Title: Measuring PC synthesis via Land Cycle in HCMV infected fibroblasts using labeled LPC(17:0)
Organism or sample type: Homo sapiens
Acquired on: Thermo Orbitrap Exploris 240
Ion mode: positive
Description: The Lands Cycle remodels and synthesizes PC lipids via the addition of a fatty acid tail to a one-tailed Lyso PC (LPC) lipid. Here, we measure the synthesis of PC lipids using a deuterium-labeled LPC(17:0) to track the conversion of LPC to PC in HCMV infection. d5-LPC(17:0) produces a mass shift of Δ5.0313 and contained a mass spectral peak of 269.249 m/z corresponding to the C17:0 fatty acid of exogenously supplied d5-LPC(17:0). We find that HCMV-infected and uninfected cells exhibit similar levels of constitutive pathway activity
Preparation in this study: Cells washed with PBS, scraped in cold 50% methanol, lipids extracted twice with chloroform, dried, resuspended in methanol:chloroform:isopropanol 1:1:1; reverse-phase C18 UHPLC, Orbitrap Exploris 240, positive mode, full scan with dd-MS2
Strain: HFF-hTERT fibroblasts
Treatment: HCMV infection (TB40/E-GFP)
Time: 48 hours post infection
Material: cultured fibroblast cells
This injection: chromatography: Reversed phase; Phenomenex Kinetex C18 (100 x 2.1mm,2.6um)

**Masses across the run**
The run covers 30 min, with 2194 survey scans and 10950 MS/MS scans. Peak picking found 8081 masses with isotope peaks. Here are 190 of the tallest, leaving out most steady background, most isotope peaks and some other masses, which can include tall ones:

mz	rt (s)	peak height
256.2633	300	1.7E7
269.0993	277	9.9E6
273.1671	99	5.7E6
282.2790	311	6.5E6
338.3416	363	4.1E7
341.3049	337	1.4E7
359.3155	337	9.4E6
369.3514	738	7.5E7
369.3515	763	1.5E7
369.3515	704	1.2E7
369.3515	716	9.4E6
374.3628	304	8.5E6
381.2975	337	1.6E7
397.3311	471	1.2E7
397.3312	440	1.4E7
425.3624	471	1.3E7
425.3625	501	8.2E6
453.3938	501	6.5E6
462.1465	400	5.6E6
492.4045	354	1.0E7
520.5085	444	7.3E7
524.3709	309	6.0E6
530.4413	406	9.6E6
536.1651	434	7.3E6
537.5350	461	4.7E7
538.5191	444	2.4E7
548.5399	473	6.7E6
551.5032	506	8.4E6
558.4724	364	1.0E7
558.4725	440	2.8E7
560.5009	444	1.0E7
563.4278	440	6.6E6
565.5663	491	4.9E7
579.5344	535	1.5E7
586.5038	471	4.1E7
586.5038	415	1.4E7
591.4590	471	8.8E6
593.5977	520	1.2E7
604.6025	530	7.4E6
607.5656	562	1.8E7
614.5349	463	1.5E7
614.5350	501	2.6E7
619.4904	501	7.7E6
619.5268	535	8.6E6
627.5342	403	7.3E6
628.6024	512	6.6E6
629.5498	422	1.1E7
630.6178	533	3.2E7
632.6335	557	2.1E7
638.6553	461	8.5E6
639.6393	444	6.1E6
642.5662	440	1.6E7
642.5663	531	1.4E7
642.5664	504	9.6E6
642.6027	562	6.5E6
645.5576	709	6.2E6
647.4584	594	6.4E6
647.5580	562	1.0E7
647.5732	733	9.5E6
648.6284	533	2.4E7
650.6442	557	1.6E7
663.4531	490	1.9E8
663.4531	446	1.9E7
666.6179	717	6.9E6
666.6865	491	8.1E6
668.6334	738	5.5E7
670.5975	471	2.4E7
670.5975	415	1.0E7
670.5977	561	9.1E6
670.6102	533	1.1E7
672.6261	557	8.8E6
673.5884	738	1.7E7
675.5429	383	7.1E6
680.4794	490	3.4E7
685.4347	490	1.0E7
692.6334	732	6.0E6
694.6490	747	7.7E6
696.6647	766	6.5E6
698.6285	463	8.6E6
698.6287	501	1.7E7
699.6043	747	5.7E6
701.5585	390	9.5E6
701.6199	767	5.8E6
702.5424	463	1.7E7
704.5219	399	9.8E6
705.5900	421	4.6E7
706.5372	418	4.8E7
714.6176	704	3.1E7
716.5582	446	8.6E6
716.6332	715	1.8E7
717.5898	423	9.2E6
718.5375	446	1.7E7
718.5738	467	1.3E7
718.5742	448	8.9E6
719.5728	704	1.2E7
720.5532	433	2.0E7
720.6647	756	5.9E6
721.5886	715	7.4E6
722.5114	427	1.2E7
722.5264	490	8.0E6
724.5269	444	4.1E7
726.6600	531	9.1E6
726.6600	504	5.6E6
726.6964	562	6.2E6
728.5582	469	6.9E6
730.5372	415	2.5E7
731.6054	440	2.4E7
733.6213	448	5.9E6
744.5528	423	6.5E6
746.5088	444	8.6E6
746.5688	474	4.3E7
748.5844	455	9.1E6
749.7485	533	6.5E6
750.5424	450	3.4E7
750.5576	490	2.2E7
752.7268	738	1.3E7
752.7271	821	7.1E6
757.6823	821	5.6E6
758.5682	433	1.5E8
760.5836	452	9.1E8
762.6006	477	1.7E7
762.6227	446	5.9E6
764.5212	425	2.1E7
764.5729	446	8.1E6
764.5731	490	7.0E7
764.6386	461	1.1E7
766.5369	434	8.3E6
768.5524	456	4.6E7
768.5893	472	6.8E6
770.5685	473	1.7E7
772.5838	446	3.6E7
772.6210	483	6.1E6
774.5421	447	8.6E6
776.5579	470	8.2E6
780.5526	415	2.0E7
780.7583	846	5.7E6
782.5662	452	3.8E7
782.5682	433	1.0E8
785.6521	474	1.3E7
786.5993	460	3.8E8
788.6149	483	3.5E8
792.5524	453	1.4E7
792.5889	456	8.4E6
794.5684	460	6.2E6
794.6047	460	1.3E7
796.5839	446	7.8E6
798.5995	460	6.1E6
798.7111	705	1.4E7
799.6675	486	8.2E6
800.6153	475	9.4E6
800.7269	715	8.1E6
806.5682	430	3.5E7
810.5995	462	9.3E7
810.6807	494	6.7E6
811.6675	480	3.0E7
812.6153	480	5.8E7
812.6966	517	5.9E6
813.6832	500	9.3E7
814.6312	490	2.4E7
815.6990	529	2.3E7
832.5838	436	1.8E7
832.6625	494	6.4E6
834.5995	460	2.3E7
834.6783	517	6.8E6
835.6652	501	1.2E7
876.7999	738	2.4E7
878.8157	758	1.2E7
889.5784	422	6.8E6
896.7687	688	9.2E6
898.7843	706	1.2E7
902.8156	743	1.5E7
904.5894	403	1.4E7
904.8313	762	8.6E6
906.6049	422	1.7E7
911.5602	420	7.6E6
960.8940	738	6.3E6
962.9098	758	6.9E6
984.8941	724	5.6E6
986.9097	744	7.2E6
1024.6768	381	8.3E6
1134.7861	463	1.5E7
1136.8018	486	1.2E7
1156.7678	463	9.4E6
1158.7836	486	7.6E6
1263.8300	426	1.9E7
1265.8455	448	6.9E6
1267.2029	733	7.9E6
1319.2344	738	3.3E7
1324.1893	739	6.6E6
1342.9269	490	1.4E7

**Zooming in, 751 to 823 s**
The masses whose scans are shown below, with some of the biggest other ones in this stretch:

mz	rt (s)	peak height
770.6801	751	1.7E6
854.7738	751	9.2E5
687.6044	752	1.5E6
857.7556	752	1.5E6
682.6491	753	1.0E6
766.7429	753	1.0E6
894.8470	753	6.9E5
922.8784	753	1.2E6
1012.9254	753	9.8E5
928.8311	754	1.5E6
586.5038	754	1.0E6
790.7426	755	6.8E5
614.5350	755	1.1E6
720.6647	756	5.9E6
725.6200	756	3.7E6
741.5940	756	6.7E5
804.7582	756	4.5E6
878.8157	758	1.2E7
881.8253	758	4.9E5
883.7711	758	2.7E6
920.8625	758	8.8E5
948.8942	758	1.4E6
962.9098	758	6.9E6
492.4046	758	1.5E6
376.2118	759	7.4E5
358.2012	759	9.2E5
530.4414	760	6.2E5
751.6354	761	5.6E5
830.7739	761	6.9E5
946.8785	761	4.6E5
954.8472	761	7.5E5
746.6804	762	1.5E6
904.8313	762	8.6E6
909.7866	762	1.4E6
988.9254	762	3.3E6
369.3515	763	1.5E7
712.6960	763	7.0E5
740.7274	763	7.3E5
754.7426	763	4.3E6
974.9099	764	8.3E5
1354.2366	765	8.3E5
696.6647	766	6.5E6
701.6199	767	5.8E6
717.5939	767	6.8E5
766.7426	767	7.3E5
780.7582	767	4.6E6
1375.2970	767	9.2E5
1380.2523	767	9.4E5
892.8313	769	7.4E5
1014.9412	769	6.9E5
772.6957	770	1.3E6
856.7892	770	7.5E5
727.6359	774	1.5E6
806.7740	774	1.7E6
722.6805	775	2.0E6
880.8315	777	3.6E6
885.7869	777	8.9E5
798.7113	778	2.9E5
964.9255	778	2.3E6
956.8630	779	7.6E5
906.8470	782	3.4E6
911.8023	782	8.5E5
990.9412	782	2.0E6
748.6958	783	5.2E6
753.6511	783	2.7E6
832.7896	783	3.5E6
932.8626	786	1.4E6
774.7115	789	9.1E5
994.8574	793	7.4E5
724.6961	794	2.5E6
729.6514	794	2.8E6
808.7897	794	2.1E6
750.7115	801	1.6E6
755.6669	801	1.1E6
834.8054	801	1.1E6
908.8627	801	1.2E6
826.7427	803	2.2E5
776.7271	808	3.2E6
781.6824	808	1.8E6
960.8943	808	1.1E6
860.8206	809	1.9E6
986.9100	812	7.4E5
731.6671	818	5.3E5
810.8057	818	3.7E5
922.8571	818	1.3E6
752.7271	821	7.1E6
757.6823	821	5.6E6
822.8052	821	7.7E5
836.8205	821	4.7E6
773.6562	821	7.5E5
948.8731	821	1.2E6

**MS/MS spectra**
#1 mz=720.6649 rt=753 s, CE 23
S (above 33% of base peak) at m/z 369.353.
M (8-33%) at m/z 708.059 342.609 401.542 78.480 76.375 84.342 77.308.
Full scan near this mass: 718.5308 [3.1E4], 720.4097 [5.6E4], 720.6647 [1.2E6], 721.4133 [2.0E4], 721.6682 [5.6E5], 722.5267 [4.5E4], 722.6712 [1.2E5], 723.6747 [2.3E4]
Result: Tentative composition C49H86NO2+. A better scan would help confirm this. Much of the strong signal is not assigned to this ion.

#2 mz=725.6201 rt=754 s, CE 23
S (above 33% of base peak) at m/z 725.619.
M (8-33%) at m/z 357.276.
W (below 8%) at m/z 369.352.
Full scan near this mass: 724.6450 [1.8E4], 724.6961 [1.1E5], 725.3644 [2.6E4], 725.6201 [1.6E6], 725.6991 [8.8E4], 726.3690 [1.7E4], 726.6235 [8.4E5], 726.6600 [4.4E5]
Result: Appears at about the same time as scan 1, and together they fit one molecule, C49H82O2, as [M+NH4]+ there and [M+Na]+ here. A weak lead: CE 22:3, C49H82O2, [M+Na]+. (p = 0.76).
Peak assignments: 357.276 C22H38NaO2+; 369.352 C27H45+; 725.619 precursor

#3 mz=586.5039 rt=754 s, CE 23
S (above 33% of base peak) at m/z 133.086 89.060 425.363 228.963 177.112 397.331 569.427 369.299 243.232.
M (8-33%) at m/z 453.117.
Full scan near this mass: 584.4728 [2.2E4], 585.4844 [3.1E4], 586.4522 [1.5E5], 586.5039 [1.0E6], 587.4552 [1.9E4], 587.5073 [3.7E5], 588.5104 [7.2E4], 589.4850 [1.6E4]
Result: Tentative composition C34H68NO6+.
Peak assignments: 243.232 C15H31O2+; 397.331 C24H45O4+; 425.363 C26H49O4+

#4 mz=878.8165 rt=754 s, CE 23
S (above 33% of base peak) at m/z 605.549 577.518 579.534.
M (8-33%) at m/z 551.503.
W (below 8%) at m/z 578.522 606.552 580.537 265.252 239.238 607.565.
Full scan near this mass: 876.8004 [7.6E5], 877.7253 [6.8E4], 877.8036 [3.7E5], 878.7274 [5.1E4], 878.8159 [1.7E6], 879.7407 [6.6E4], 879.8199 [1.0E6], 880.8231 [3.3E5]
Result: Level 3: TG 52:1 | C55H104O6 | [M+NH4]+. Sum composition; the individual chains are not resolved.
Peak assignments: 551.503 C35H67O4+; 577.518 C37H69O4+; 579.534 C37H71O4+; 605.549 C39H73O4+

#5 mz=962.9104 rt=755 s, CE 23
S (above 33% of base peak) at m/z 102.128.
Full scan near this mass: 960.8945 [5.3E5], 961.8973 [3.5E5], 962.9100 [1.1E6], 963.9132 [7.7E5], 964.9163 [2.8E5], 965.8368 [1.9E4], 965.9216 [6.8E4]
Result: Tentative composition C61H120NO6+. (p = 0.81) Class: Glycerolipids. A better scan would help confirm this.

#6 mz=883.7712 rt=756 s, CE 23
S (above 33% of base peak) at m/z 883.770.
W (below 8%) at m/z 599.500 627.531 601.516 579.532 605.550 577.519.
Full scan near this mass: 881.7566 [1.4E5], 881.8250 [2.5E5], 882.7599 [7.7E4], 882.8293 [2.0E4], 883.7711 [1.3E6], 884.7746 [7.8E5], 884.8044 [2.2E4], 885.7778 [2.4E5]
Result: Elutes with scan 4, and the two masses fit one molecule, C55H104O6, as [M+NH4]+ there and [M+Na]+ here. That would make the ion C55H104NaO6+.
Peak assignments: 577.519 C37H69O4+; 579.532 C35H72NaO4+; 599.500 C37H68NaO4+; 601.516 C37H70NaO4+; 605.550 C39H73O4+; 627.531 C39H72NaO4+; 883.770 precursor

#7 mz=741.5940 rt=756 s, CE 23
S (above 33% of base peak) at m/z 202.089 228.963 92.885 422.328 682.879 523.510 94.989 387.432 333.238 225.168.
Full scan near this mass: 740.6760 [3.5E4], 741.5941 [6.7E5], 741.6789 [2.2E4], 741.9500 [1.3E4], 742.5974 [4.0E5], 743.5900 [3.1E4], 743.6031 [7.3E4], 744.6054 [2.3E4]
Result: Appears at about the same time as scan 2, and together they fit one molecule, C49H82O2, as [M+Na]+ there and [M+K]+ here. The ion is then C49H82KO2+.

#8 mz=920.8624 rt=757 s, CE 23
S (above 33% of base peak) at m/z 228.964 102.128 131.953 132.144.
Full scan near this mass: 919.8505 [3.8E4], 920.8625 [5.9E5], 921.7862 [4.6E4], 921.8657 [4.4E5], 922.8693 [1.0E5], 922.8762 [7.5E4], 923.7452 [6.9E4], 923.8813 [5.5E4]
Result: Tentative composition C58H114NO6+. Much of the strong signal is not assigned to this ion.

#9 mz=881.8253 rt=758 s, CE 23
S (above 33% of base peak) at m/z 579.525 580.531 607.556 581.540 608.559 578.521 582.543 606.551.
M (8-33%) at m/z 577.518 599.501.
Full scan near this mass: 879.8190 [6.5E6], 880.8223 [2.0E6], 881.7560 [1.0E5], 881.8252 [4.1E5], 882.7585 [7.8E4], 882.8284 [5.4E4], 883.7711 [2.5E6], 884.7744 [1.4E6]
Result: Tentative composition C54H109N2O6+. Another ion of the same compound would help confirm this.

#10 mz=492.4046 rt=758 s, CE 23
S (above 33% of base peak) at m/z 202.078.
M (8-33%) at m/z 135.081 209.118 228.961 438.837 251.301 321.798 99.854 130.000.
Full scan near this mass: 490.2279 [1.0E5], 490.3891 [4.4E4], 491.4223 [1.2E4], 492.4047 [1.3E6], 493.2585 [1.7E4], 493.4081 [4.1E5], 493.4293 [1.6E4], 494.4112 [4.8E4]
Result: Tentative composition C30H54NO4+. A better scan would help confirm this.

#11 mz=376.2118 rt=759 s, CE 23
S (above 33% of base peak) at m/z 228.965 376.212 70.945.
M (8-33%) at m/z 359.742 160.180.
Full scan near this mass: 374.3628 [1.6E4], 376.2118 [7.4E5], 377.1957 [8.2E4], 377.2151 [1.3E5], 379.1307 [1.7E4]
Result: Tentative composition C21H30NO5+. A better scan would help confirm this. Much of the strong signal is not assigned to this ion.

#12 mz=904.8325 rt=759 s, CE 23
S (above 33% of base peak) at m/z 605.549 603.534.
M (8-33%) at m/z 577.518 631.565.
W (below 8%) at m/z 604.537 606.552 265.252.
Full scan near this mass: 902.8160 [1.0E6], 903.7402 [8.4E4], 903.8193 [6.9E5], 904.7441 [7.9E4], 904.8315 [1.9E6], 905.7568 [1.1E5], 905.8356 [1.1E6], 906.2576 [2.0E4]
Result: [M+NH4]+ of TG 54:2, C57H106O6 (rule-based lipid annotation). Only the total of carbons and double bonds is known.
Peak assignments: 577.518 C37H69O4+; 603.534 C39H71O4+; 605.549 C39H73O4+; 631.565 C41H75O4+

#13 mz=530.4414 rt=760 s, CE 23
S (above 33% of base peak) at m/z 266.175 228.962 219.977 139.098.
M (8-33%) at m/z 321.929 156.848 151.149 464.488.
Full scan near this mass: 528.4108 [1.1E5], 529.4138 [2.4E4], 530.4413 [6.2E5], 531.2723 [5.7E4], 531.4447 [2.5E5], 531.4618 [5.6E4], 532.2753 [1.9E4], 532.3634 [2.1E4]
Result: Ion formula C30H60NO6+; adduct and structure open. A better scan would help confirm this. Much of the strong signal is not assigned to this ion.

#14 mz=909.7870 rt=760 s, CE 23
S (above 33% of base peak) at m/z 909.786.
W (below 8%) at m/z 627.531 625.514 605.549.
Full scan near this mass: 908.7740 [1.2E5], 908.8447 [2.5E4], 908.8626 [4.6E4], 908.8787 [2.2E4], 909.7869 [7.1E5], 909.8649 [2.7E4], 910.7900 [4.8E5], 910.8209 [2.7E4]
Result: Comes out with scan 12, and together they fit one molecule, C57H106O6, as [M+NH4]+ there and [M+Na]+ here. That would make the ion C57H106NaO6+.
Peak assignments: 627.531 C39H72NaO4+; 909.786 precursor

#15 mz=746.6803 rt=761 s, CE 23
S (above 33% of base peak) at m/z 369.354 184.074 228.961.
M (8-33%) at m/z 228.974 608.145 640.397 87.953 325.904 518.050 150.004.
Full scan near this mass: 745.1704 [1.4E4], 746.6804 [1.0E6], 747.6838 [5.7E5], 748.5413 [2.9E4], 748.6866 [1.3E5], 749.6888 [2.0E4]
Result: Level 3: CE 24:4 | C51H84O2 | [M+NH4]+. The chain is known only by its carbons and double bonds.

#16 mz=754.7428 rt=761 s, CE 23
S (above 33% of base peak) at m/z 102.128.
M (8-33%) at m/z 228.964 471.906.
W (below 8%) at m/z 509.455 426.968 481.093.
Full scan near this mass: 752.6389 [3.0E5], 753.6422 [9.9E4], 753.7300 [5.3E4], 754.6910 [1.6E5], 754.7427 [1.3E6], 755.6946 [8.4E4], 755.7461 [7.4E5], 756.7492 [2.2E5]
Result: Tentative composition C51H96NO2+. (p = 0.74)

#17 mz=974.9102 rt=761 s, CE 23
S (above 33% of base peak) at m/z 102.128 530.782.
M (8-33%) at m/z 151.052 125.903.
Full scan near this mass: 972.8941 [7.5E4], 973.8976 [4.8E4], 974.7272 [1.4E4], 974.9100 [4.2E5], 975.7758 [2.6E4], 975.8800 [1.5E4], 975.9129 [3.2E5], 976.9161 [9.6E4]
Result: Tentative composition C62H120NO6+. (p = 0.81)

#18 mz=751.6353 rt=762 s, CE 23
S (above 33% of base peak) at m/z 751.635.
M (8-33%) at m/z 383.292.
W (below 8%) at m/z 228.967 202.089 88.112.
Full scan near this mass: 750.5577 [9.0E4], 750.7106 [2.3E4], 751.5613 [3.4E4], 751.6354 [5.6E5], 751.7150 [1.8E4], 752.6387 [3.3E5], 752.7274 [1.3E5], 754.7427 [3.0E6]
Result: Comes out with scan 15, and the two masses fit one molecule, C51H84O2, as [M+NH4]+ there and [M+Na]+ here. A weak lead: CE 24:4, C51H84O2, [M+Na]+. Another ion of the same compound would help confirm this. (p = 0.55).
Peak assignments: 383.292 C24H40NaO2+; 751.635 precursor

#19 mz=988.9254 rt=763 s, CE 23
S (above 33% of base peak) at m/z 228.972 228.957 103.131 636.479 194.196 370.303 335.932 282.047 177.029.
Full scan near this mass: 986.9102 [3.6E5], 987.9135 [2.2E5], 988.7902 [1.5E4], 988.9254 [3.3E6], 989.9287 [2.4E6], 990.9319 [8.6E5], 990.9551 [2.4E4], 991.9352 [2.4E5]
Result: Tentative composition C63H122NO6+. Much of the strong signal is not assigned to this ion.

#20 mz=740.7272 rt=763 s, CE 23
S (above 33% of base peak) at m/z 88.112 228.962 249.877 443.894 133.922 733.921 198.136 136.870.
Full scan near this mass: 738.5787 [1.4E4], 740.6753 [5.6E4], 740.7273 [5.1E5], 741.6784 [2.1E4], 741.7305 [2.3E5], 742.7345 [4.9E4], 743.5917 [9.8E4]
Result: Tentative composition C50H94NO2+. Much of the strong signal is not assigned to this ion.

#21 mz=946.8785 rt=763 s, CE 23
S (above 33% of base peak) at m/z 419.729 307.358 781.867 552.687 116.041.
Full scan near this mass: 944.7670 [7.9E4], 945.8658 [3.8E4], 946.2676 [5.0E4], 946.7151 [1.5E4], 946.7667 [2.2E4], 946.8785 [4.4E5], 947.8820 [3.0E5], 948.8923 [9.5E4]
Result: Tentative composition C60H116NO6+.

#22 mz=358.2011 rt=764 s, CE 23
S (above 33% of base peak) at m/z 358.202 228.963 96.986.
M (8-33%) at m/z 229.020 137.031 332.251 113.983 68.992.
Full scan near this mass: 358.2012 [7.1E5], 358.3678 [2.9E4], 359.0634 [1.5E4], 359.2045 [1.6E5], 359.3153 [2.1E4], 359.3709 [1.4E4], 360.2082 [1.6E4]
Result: Tentative composition C21H28NO4+. A better scan would help confirm this.

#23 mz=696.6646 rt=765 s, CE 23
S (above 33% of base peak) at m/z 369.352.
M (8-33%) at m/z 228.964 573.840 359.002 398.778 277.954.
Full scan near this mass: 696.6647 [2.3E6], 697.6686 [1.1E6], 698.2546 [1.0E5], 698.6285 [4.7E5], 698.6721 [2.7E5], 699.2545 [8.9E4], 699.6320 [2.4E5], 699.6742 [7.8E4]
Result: Lipid: CE 20:1 (C47H82O2, [M+NH4]+).
Peak assignments: 369.352 C27H45+

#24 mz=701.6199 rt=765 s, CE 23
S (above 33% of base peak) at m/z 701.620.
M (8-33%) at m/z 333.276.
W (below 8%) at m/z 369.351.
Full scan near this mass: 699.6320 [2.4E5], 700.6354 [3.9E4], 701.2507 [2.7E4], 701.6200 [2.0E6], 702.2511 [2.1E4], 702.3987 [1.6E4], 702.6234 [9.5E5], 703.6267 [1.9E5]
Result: Appears at about the same time as scan 23, and the two masses fit one molecule, C47H82O2, as [M+NH4]+ there and [M+Na]+ here. A weak lead: CE 20:1, C47H82O2, [M+Na]+. (p = 0.63).
Peak assignments: 333.276 C20H38NaO2+; 369.351 C27H45+; 701.620 precursor

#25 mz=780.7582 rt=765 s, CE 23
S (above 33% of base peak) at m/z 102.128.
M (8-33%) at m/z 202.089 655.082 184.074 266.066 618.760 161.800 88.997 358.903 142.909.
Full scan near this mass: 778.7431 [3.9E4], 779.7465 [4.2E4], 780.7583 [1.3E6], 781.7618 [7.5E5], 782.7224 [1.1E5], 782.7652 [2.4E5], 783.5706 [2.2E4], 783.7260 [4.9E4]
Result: Tentative composition C53H98NO2+. Much of the strong signal is not assigned to this ion.

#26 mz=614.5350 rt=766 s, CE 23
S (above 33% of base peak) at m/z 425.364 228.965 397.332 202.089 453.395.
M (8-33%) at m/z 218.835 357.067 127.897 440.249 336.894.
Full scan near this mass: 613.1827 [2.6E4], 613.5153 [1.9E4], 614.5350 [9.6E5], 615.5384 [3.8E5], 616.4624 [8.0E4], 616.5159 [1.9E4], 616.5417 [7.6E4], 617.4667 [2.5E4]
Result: Ion C36H72NO6+, likely [M+NH4]+ of C36H68O6; structure open. Much of the strong signal is not assigned to this ion.

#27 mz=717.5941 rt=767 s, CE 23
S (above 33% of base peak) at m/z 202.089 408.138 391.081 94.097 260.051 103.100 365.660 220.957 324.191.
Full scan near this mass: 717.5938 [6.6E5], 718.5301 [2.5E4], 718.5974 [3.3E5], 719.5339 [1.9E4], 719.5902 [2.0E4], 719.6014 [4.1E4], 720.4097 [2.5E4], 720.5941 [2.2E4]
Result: Comes out with scan 23, and the two masses fit one molecule, C47H82O2, as [M+NH4]+ there and [M+K]+ here. So this ion is probably C47H82KO2+.

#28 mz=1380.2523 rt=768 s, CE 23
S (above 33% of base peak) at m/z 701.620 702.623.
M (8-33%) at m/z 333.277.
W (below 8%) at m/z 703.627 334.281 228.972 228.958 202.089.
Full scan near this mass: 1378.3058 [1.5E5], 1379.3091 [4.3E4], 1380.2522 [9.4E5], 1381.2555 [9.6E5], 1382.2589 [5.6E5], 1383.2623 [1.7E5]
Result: Appears at about the same time as scan 23, and together they fit one molecule, C47H82O2, as [M+NH4]+ there and [2M+Na]+ here. That would make the ion C94H164NaO4+.

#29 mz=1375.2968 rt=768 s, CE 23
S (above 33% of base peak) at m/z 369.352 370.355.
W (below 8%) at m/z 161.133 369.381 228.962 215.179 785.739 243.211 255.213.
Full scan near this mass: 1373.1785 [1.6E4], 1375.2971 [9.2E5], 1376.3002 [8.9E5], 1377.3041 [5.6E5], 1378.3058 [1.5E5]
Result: Elutes with scan 23, and the two masses fit one molecule, C47H82O2, as [M+NH4]+ there and [2M+NH4]+ here. A weak lead: CE 20:1, C47H82O2, [2M+NH4]+. Another ion of the same compound would help confirm this. (p = 0.69).
Peak assignments: 161.133 C12H17+; 369.352 C27H45+

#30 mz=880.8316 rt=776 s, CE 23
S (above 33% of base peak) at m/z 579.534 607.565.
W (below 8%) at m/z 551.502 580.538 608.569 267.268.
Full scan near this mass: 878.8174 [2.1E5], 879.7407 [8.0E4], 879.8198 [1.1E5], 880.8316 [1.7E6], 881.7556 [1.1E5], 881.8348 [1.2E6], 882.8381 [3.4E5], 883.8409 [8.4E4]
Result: Level 3: TG 52:0 | C55H106O6 | [M+NH4]+. Sum composition; the individual chains are not resolved.
Peak assignments: 579.534 C37H71O4+; 607.565 C39H75O4+

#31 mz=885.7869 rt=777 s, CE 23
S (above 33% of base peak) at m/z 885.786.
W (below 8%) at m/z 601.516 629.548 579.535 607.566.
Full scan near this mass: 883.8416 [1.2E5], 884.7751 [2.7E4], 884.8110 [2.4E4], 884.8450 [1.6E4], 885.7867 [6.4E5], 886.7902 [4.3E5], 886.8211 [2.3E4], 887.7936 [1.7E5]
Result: Appears at about the same time as scan 30, and the two masses fit one molecule, C55H106O6, as [M+NH4]+ there and [M+Na]+ here. The ion is then C55H106NaO6+.
Peak assignments: 579.535 C37H71O4+; 601.516 C37H70NaO4+; 607.566 C39H75O4+; 629.548 C39H74NaO4+; 885.786 precursor

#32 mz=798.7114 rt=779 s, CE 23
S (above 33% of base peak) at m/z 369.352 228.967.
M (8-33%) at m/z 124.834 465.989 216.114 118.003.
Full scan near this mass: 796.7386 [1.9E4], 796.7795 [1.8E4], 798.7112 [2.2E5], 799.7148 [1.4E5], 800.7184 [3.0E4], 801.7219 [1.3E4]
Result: A weak lead: CE 28:6, C55H88O2, [M+NH4]+. Much of the strong signal is not assigned to this ion.

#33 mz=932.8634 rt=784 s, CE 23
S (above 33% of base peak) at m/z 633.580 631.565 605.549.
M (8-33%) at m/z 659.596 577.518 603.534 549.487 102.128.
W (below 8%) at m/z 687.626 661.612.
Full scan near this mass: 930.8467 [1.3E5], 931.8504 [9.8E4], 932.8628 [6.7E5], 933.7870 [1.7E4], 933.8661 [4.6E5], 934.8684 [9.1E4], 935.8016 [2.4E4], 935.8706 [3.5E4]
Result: Level 3: TG 56:2 | C59H110O6 | [M+NH4]+.
Peak assignments: 102.128 C6H16N+; 549.487 C35H65O4+; 577.518 C37H69O4+; 603.534 C39H71O4+; 605.549 C39H73O4+; 631.565 C41H75O4+; 633.580 C41H77O4+; 659.596 C43H79O4+; 661.612 C43H81O4+; 687.626 C45H83O4+

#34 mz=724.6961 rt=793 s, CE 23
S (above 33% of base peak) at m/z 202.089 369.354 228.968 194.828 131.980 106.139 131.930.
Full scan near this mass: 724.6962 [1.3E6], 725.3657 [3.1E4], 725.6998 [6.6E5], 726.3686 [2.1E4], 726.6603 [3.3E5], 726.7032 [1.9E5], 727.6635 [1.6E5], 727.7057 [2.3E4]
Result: [M+NH4]+ of CE 22:1, C49H86O2 (rule-based lipid annotation). The chain is known only by its carbons and double bonds.

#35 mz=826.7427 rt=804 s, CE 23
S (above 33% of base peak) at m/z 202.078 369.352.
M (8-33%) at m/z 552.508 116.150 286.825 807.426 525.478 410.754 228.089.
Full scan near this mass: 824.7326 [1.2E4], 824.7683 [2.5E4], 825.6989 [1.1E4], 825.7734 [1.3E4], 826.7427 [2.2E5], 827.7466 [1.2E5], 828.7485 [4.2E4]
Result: A weak lead: CE 30:6, C57H92O2, [M+NH4]+. (p = 0.57).
Peak assignments: 202.078 C16H10+•; 369.352 C27H45+

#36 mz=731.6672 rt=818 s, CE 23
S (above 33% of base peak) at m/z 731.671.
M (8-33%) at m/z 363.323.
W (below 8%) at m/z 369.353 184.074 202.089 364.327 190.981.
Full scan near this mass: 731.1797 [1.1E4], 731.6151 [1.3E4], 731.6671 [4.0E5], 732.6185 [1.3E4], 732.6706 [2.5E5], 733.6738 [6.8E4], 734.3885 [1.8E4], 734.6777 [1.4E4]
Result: Candidate ion formulas, none certain: C49H88NaO2+ 0.10. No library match.

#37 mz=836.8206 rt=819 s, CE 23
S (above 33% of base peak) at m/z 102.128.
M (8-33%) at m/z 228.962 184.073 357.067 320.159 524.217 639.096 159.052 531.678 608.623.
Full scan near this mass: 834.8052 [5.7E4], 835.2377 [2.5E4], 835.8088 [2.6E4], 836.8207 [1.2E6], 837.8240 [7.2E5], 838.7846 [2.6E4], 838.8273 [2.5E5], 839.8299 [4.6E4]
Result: Formula: undetermined. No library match.

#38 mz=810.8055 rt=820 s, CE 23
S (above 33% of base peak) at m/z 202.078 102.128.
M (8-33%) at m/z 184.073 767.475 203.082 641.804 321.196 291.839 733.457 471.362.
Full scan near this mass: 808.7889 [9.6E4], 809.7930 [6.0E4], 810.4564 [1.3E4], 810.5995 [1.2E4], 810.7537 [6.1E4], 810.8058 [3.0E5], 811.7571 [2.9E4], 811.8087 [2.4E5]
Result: Tentative composition C55H104NO2+.

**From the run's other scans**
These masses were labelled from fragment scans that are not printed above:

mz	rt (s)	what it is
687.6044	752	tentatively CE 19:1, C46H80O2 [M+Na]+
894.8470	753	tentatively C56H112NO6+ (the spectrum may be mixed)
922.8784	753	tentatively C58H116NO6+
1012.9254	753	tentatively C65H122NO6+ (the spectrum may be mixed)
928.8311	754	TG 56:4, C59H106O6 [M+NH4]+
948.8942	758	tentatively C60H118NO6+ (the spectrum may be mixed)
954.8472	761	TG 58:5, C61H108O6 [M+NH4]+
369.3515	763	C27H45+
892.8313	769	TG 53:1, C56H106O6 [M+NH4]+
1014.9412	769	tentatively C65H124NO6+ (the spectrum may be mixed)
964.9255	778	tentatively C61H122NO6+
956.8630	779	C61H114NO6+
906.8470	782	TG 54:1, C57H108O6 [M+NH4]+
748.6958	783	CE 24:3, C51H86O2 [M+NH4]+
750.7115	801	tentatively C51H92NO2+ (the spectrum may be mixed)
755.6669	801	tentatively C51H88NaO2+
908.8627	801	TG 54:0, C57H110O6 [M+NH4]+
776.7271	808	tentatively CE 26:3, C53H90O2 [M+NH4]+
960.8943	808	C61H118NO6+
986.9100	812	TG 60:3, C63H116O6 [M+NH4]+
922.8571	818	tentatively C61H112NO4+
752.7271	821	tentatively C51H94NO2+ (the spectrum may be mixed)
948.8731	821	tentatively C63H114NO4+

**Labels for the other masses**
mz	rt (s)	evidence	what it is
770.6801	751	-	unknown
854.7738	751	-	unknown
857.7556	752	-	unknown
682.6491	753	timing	probably [M+NH4]+ of the molecule that gives 687.6044 (tentatively CE 19:1)
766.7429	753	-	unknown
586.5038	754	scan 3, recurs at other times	tentatively C34H68NO6+ (perhaps background, or a peak's tail)
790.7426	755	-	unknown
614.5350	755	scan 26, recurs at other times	probably C36H68O6 [M+NH4]+ (the spectrum may be mixed) (perhaps background, or a peak's tail)
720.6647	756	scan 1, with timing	probably [M+NH4]+ of the molecule that gives 725.6200 (tentatively CE 22:3)
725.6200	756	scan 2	tentatively CE 22:3, C49H82O2 [M+Na]+
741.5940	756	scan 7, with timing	probably [M+K]+ of the molecule that gives 725.6200 (tentatively CE 22:3)
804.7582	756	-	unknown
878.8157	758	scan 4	TG 52:1, C55H104O6 [M+NH4]+
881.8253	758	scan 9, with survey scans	probably an isotope peak of 878.8157, and not the ion that its scan alone suggests
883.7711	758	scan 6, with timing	probably [M+Na]+ of the molecule that gives 878.8157 (TG 52:1)
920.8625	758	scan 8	tentatively C58H114NO6+ (the spectrum may be mixed)
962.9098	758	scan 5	tentatively C61H120NO6+
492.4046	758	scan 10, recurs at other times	tentatively C30H54NO4+ (perhaps background, or a peak's tail)
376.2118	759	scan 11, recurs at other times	tentatively C21H30NO5+ (the spectrum may be mixed) (perhaps background, or a peak's tail)
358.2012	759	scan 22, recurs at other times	tentatively C21H28NO4+ (perhaps background, or a peak's tail)
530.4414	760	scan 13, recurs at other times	probably C30H60NO6+ (the spectrum may be mixed) (perhaps background, or a peak's tail)
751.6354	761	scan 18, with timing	probably [M+Na]+ of the molecule that gives 746.6804 (CE 24:4)
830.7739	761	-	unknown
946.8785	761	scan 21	tentatively C60H116NO6+
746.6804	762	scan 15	CE 24:4, C51H84O2 [M+NH4]+
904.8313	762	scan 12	TG 54:2, C57H106O6 [M+NH4]+
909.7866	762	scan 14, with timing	probably [M+Na]+ of the molecule that gives 904.8313 (TG 54:2)
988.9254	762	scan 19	tentatively C63H122NO6+ (the spectrum may be mixed)
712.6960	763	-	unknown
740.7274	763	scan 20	tentatively C50H94NO2+ (the spectrum may be mixed)
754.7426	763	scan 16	tentatively C51H96NO2+
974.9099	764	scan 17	tentatively C62H120NO6+
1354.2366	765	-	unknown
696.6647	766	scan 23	CE 20:1, C47H82O2 [M+NH4]+
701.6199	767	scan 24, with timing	probably [M+Na]+ of the molecule that gives 696.6647 (CE 20:1)
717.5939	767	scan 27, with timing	probably [M+K]+ of the molecule that gives 696.6647 (CE 20:1)
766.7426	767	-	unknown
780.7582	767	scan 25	tentatively C53H98NO2+ (the spectrum may be mixed)
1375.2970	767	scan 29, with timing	probably [2M+NH4]+ of the molecule that gives 696.6647 (CE 20:1)
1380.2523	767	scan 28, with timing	probably [2M+Na]+ of the molecule that gives 696.6647 (CE 20:1)
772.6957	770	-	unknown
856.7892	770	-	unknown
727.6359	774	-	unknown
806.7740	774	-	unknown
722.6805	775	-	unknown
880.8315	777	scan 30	TG 52:0, C55H106O6 [M+NH4]+
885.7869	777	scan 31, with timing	probably [M+Na]+ of the molecule that gives 880.8315 (TG 52:0)
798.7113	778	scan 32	tentatively CE 28:6, C55H88O2 [M+NH4]+ (the spectrum may be mixed)
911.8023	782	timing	probably [M+Na]+ of the molecule that gives 906.8470 (TG 54:1)
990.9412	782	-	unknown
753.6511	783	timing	probably [M+Na]+ of the molecule that gives 748.6958 (CE 24:3)
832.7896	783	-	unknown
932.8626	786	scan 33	TG 56:2, C59H110O6 [M+NH4]+
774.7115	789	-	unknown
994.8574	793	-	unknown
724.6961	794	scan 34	CE 22:1, C49H86O2 [M+NH4]+
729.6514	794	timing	probably [M+Na]+ of the molecule that gives 724.6961 (CE 22:1)
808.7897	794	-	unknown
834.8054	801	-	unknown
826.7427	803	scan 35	tentatively CE 30:6, C57H92O2 [M+NH4]+
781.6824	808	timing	probably [M+Na]+ of the molecule that gives 776.7271 (tentatively CE 26:3)
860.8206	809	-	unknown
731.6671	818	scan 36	unknown
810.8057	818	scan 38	tentatively C55H104NO2+
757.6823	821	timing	probably [M+Na]+ of the molecule that gives 752.7271 (tentatively C51H90O2)
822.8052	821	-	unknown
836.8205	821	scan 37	unknown
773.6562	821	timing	probably [M+K]+ of the molecule that gives 752.7271 (tentatively C51H90O2)

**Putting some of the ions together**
- At 752 s, 2 masses probably come from one molecule, tentatively CE 19:1 (C46H80O2): 687.6044 [M+Na]+ and 682.6491 [M+NH4]+.
- At 756 s, 3 masses probably come from one molecule, tentatively CE 22:3 (C49H82O2): 725.6200 [M+Na]+, 720.6647 [M+NH4]+ and 741.5940 [M+K]+.
- At 758 s, 2 masses probably come from one molecule, TG 52:1 (C55H104O6): 878.8157 [M+NH4]+ and 883.7711 [M+Na]+.
- At 762 s, 2 masses probably come from one molecule, TG 54:2 (C57H106O6): 904.8313 [M+NH4]+ and 909.7866 [M+Na]+.
- At 762 s, 2 masses probably come from one molecule, CE 24:4 (C51H84O2): 746.6804 [M+NH4]+ and 751.6354 [M+Na]+.
- At 766 s, 5 masses probably come from one molecule, CE 20:1 (C47H82O2): 696.6647 [M+NH4]+, 701.6199 [M+Na]+, 717.5939 [M+K]+, 1380.2523 [2M+Na]+ and 1375.2970 [2M+NH4]+.
- At 777 s, 2 masses probably come from one molecule, TG 52:0 (C55H106O6): 880.8315 [M+NH4]+ and 885.7869 [M+Na]+.
- At 782 s, 2 masses probably come from one molecule, TG 54:1 (C57H108O6): 906.8470 [M+NH4]+ and 911.8023 [M+Na]+.
- At 783 s, 2 masses probably come from one molecule, CE 24:3 (C51H86O2): 748.6958 [M+NH4]+ and 753.6511 [M+Na]+.
- At 794 s, 2 masses probably come from one molecule, CE 22:1 (C49H86O2): 724.6961 [M+NH4]+ and 729.6514 [M+Na]+.
- At 808 s, 2 masses probably come from one molecule, tentatively CE 26:3 (C53H90O2): 776.7271 [M+NH4]+ and 781.6824 [M+Na]+.
- At 821 s, 3 masses probably come from one molecule, C51H90O2: 752.7271 [M+NH4]+, 757.6823 [M+Na]+ and 773.6562 [M+K]+.